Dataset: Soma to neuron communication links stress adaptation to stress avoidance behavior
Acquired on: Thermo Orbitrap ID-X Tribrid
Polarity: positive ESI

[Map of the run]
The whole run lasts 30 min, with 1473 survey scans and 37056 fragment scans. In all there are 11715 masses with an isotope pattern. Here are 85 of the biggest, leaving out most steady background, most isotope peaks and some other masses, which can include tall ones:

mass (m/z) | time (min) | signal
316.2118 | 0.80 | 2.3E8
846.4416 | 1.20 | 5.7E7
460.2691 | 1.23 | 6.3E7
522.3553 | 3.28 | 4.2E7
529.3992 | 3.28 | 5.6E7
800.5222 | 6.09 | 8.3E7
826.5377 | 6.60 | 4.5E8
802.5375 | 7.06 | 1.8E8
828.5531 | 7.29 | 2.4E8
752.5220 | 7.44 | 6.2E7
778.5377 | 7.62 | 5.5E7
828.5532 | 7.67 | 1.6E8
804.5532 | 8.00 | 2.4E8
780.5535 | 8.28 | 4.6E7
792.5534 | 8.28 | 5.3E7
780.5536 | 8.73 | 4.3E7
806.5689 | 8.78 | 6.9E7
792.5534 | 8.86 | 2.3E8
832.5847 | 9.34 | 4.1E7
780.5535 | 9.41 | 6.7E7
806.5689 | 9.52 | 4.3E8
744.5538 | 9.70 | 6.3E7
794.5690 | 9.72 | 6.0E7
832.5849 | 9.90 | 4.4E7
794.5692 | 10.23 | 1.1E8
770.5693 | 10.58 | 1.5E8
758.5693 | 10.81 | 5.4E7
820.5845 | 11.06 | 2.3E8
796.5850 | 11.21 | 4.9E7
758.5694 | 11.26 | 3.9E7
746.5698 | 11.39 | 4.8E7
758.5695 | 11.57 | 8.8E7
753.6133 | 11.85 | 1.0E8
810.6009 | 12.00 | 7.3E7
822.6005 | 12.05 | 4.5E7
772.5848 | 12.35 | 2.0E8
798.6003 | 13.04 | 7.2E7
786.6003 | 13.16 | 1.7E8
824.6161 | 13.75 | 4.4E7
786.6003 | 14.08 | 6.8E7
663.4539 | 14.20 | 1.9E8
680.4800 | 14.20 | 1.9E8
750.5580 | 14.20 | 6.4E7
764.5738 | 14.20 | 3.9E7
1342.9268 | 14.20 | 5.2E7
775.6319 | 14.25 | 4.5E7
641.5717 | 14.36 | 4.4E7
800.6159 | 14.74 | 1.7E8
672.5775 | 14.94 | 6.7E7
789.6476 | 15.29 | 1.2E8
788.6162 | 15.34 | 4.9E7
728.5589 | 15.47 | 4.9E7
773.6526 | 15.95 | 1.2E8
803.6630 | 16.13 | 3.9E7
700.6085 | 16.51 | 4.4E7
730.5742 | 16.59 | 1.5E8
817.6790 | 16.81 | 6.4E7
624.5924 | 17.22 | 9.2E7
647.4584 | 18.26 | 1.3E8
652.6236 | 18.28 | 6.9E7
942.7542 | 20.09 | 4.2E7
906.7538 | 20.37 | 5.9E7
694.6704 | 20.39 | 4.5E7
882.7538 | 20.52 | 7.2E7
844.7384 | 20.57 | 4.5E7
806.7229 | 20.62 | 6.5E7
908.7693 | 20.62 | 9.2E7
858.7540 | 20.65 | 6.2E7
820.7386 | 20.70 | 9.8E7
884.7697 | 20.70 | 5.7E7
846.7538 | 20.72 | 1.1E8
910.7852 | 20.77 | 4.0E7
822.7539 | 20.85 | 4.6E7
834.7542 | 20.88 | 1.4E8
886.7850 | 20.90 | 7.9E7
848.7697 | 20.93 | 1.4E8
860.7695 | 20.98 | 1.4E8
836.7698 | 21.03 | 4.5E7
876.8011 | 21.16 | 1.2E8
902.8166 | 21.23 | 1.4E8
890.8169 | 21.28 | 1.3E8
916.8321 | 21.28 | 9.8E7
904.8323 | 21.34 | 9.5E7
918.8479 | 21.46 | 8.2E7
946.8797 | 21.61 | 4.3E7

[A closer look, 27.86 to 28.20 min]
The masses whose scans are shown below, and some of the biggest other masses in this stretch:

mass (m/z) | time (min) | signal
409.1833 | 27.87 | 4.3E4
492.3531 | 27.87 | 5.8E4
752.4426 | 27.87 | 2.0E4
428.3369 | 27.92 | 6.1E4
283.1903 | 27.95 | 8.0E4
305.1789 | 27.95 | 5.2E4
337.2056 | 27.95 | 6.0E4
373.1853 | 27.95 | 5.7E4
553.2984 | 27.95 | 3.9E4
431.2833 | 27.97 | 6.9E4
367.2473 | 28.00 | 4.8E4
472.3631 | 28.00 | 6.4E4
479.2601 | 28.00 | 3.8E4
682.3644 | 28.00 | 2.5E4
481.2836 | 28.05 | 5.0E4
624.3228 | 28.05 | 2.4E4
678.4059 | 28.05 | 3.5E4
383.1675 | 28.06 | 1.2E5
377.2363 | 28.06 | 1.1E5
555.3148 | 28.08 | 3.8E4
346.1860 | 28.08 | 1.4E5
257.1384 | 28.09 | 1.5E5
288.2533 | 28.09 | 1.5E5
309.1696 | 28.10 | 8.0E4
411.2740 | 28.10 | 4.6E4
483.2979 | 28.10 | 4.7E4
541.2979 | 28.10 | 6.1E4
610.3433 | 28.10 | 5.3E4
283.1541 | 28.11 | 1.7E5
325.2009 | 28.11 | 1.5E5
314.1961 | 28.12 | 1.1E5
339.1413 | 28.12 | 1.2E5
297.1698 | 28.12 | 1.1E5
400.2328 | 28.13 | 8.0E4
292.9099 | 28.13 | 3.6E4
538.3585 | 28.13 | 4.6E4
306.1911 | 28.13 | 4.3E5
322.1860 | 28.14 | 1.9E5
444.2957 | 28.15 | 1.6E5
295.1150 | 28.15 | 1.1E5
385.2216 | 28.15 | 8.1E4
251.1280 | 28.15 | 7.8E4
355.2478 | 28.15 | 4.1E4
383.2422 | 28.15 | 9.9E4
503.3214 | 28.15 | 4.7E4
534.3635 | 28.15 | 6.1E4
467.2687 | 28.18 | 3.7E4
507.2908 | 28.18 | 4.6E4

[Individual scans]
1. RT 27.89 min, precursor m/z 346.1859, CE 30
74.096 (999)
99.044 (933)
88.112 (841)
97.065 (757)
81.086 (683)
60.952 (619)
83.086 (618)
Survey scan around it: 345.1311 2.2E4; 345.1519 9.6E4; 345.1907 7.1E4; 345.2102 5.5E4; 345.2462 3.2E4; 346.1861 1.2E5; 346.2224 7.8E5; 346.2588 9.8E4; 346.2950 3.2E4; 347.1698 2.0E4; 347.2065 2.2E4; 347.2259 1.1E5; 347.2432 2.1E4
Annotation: Tentative composition C16H28NO7+. This scan alone may not settle the call. The spectrum may be mixed.
Annotated peaks:
- 99.044 = C5H7O2+
- 97.065 = C6H9O+
- 88.112 = C5H14N+
- 83.086 = C6H11+
- 74.096 = C4H12N+

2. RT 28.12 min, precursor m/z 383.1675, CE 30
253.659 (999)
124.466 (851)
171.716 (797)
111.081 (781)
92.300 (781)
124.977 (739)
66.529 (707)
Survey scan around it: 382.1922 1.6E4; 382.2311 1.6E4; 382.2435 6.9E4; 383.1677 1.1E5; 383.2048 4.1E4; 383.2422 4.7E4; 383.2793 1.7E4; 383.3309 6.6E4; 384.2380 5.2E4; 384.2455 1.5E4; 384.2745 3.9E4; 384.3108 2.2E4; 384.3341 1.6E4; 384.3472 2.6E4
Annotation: Tentative composition C17H28NaO8+. Another ion of the same compound would help confirm this. Much of the strong signal is not assigned to this ion. The spectrum may be mixed.

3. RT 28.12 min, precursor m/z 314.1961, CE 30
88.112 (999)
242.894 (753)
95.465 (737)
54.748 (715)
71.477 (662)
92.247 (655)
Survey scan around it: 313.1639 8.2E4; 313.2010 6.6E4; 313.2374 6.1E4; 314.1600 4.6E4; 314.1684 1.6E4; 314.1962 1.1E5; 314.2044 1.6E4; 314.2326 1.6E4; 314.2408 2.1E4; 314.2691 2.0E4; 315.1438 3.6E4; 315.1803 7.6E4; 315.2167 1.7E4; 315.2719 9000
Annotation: Tentative composition C16H28NO5+. Another ion of the same compound would help confirm this. Much of the strong signal is not assigned to this ion. The spectrum may be mixed.

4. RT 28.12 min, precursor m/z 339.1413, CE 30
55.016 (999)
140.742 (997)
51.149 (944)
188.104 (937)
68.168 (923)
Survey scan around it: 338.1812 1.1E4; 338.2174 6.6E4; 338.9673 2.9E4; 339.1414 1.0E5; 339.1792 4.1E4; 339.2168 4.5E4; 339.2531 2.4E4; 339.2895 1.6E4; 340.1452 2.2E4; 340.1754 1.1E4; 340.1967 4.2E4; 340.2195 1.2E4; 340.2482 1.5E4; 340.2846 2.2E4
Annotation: Ion formula C15H24NaO7+; adduct and structure open. Another ion of the same compound would help confirm this. Much of the strong signal is not assigned to this ion. The spectrum may be mixed.

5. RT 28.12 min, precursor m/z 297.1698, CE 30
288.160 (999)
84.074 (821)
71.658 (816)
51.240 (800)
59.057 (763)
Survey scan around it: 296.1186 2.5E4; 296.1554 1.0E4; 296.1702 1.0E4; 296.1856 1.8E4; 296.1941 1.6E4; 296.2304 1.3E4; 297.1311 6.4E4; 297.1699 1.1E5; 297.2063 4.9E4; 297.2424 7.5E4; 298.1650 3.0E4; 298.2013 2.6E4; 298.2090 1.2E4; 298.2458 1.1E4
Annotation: Tentative composition C16H25O5+. Another ion of the same compound would help confirm this. Much of the strong signal is not assigned to this ion. The spectrum may be mixed.

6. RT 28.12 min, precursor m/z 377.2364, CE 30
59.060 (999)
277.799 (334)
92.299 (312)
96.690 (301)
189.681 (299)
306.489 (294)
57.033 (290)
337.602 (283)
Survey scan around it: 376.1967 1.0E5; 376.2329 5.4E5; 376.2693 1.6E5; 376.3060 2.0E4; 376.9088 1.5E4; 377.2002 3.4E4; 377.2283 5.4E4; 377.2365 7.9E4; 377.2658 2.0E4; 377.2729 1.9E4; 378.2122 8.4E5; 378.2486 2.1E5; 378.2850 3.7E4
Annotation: Tentative composition C18H34NO7+. The selected precursor is its M+1 isotope peak. The spectrum may be mixed.

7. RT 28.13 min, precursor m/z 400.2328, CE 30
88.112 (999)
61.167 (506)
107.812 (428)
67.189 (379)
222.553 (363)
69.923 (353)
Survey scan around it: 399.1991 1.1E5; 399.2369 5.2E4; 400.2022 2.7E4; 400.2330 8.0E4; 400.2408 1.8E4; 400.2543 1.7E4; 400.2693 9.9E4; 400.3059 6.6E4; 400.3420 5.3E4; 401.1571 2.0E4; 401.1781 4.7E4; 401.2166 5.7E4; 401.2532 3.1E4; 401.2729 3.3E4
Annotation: Ion formula C20H34NO7+; adduct and structure open. This scan alone may not settle the call. Much of the strong signal is not assigned to this ion. The spectrum may be mixed.

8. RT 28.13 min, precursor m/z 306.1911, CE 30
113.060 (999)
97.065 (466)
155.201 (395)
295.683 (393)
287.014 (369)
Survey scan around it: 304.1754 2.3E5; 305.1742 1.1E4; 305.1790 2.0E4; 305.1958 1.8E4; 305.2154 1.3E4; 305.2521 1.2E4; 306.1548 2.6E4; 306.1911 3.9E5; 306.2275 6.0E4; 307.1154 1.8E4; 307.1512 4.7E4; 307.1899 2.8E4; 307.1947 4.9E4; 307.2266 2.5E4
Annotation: Tentative composition C14H28NO6+.
Annotated peaks:
- 113.060 = C6H9O2+ loss of C8H19NO4
- 97.065 = C6H9O+

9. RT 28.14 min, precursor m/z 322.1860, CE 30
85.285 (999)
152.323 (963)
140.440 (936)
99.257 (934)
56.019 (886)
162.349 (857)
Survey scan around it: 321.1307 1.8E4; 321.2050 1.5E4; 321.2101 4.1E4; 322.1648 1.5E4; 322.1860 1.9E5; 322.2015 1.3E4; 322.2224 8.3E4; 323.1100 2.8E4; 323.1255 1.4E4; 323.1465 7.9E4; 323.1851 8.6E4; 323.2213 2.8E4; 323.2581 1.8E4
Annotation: Tentative composition C14H28NO7+. Another ion of the same compound would help confirm this. Much of the strong signal is not assigned to this ion.

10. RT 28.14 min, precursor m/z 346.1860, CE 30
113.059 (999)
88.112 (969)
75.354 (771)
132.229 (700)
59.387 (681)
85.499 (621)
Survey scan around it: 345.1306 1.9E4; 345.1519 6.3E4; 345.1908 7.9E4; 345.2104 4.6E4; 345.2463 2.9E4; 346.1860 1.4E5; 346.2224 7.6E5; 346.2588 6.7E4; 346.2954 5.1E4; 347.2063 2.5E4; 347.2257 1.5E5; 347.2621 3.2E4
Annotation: Tentative composition C16H28NO7+. Much of the strong signal is not assigned to this ion. The spectrum may be mixed.

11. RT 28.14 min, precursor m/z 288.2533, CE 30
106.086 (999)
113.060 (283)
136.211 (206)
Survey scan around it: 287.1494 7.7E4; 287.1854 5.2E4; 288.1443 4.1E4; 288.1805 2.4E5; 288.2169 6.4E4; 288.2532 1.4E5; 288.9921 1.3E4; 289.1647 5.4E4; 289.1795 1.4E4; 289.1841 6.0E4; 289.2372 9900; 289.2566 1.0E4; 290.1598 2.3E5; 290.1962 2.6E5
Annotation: Ion formula C16H34NO3+; adduct and structure open. This scan alone may not settle the call. The spectrum may be mixed.
Annotated peaks:
- 113.060 = C6H9O2+
- 106.086 = C4H12NO2+ loss of C12H22O
Ranked candidates for C16H33NO3 [M+H]+:
- Lauryl diethanolamide, CCCCCCCCCCCC(=O)N(CCO)CCO, p=29%
- none of these, p=71%

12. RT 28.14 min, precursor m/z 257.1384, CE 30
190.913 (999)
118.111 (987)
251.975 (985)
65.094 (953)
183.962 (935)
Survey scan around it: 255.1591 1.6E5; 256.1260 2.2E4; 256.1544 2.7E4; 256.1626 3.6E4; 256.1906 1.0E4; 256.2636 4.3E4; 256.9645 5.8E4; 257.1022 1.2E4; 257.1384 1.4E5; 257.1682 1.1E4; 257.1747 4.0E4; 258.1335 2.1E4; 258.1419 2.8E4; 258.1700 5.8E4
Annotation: Tentative composition C13H21O5+. Another ion of the same compound would help confirm this. Much of the strong signal is not assigned to this ion.

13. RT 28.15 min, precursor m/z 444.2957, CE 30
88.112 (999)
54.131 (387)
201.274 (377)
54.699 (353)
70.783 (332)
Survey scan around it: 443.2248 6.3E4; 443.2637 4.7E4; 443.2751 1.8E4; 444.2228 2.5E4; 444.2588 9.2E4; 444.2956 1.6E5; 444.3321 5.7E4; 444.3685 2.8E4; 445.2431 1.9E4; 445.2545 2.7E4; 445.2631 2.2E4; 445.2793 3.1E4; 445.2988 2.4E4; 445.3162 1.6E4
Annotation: Tentative composition C23H42NO7+. This scan alone may not settle the call. Much of the strong signal is not assigned to this ion. The spectrum may be mixed.

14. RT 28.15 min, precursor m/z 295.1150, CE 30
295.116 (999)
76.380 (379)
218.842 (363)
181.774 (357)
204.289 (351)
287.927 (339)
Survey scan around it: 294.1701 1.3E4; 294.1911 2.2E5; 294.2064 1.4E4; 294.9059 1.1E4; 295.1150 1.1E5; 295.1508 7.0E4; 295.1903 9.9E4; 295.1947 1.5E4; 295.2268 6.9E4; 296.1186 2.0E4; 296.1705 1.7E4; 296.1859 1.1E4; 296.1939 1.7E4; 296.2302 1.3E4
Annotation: Tentative composition C13H20NaO6+. Another ion of the same compound would help confirm this. Much of the strong signal is not assigned to this ion. The spectrum may be mixed.

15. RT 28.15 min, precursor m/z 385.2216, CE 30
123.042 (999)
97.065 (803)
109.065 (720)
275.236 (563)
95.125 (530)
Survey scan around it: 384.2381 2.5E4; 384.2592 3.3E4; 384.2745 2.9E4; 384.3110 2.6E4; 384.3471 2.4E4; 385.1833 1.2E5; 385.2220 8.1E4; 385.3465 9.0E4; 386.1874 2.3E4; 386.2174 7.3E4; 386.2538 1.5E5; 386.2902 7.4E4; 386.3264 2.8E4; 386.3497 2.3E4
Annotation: Tentative composition C20H33O7+. Another ion of the same compound would help confirm this. The spectrum may be mixed.
Annotated peaks:
- 109.065 = C7H9O+
- 97.065 = C6H9O+

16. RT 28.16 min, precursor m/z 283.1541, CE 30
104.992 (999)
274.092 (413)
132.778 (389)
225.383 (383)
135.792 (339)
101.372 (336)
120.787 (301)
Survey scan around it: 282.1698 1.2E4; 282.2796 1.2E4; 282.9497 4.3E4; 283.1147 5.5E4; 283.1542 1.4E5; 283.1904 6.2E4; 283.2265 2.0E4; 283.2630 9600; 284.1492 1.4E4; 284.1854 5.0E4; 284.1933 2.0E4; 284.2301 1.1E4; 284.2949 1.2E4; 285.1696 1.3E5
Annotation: Tentative composition C15H23O5+. Another ion of the same compound would help confirm this. Much of the strong signal is not assigned to this ion. The spectrum may be mixed.

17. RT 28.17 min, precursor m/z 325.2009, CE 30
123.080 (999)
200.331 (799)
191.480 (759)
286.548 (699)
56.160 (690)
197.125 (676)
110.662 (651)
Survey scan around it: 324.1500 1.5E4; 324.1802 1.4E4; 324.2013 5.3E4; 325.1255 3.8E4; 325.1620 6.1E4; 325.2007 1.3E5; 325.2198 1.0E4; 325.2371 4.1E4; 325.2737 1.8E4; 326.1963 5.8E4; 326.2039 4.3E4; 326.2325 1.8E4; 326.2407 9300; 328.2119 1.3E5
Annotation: Ion formula C18H29O5+; adduct and structure open. This scan alone may not settle the call. Much of the strong signal is not assigned to this ion. The spectrum may be mixed.

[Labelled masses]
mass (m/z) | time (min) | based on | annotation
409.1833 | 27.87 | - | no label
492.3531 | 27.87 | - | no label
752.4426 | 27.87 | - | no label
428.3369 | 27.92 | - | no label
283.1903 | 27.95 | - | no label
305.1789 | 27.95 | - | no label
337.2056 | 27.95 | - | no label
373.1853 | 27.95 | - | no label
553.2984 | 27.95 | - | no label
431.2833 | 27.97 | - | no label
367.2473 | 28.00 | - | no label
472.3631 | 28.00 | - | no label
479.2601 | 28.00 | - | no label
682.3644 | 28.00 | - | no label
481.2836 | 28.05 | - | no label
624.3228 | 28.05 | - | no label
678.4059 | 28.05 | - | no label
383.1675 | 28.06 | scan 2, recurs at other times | tentatively C17H28NaO8+ (the spectrum may be mixed) (perhaps background, or a peak's tail)
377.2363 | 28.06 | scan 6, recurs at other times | perhaps an isotope peak of C18H34NO7+ (perhaps background, or a peak's tail)
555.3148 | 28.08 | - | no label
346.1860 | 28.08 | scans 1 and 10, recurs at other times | tentatively C16H28NO7+ (the spectrum may be mixed) (perhaps background, or a peak's tail)
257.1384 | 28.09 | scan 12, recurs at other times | tentatively C13H21O5+ (the spectrum may be mixed) (perhaps background, or a peak's tail)
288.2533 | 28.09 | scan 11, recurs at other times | probably C16H34NO3+ (the spectrum may be mixed) (perhaps background, or a peak's tail)
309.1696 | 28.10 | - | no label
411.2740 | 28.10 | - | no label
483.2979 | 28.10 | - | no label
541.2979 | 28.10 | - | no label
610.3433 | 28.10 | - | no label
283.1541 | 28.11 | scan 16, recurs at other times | tentatively C15H23O5+ (the spectrum may be mixed) (perhaps background, or a peak's tail)
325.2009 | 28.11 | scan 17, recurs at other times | probably C18H29O5+ (the spectrum may be mixed) (perhaps background, or a peak's tail)
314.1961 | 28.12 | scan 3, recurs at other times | tentatively C16H28NO5+ (the spectrum may be mixed) (perhaps background, or a peak's tail)
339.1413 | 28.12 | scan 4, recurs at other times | probably C15H24NaO7+ (the spectrum may be mixed) (perhaps background, or a peak's tail)
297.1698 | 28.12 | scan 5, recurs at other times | tentatively C16H25O5+ (the spectrum may be mixed) (perhaps background, or a peak's tail)
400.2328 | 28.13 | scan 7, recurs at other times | probably C20H34NO7+ (the spectrum may be mixed) (perhaps background, or a peak's tail)
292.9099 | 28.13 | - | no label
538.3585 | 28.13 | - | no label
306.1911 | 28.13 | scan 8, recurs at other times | tentatively C14H28NO6+ (perhaps background, or a peak's tail)
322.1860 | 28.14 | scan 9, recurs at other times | tentatively C14H28NO7+ (the spectrum may be mixed) (perhaps background, or a peak's tail)
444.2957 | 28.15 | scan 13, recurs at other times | tentatively C23H42NO7+ (the spectrum may be mixed) (perhaps background, or a peak's tail)
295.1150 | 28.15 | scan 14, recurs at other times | tentatively C13H20NaO6+ (the spectrum may be mixed) (perhaps background, or a peak's tail)
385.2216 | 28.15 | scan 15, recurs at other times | tentatively C20H33O7+ (the spectrum may be mixed) (perhaps background, or a peak's tail)
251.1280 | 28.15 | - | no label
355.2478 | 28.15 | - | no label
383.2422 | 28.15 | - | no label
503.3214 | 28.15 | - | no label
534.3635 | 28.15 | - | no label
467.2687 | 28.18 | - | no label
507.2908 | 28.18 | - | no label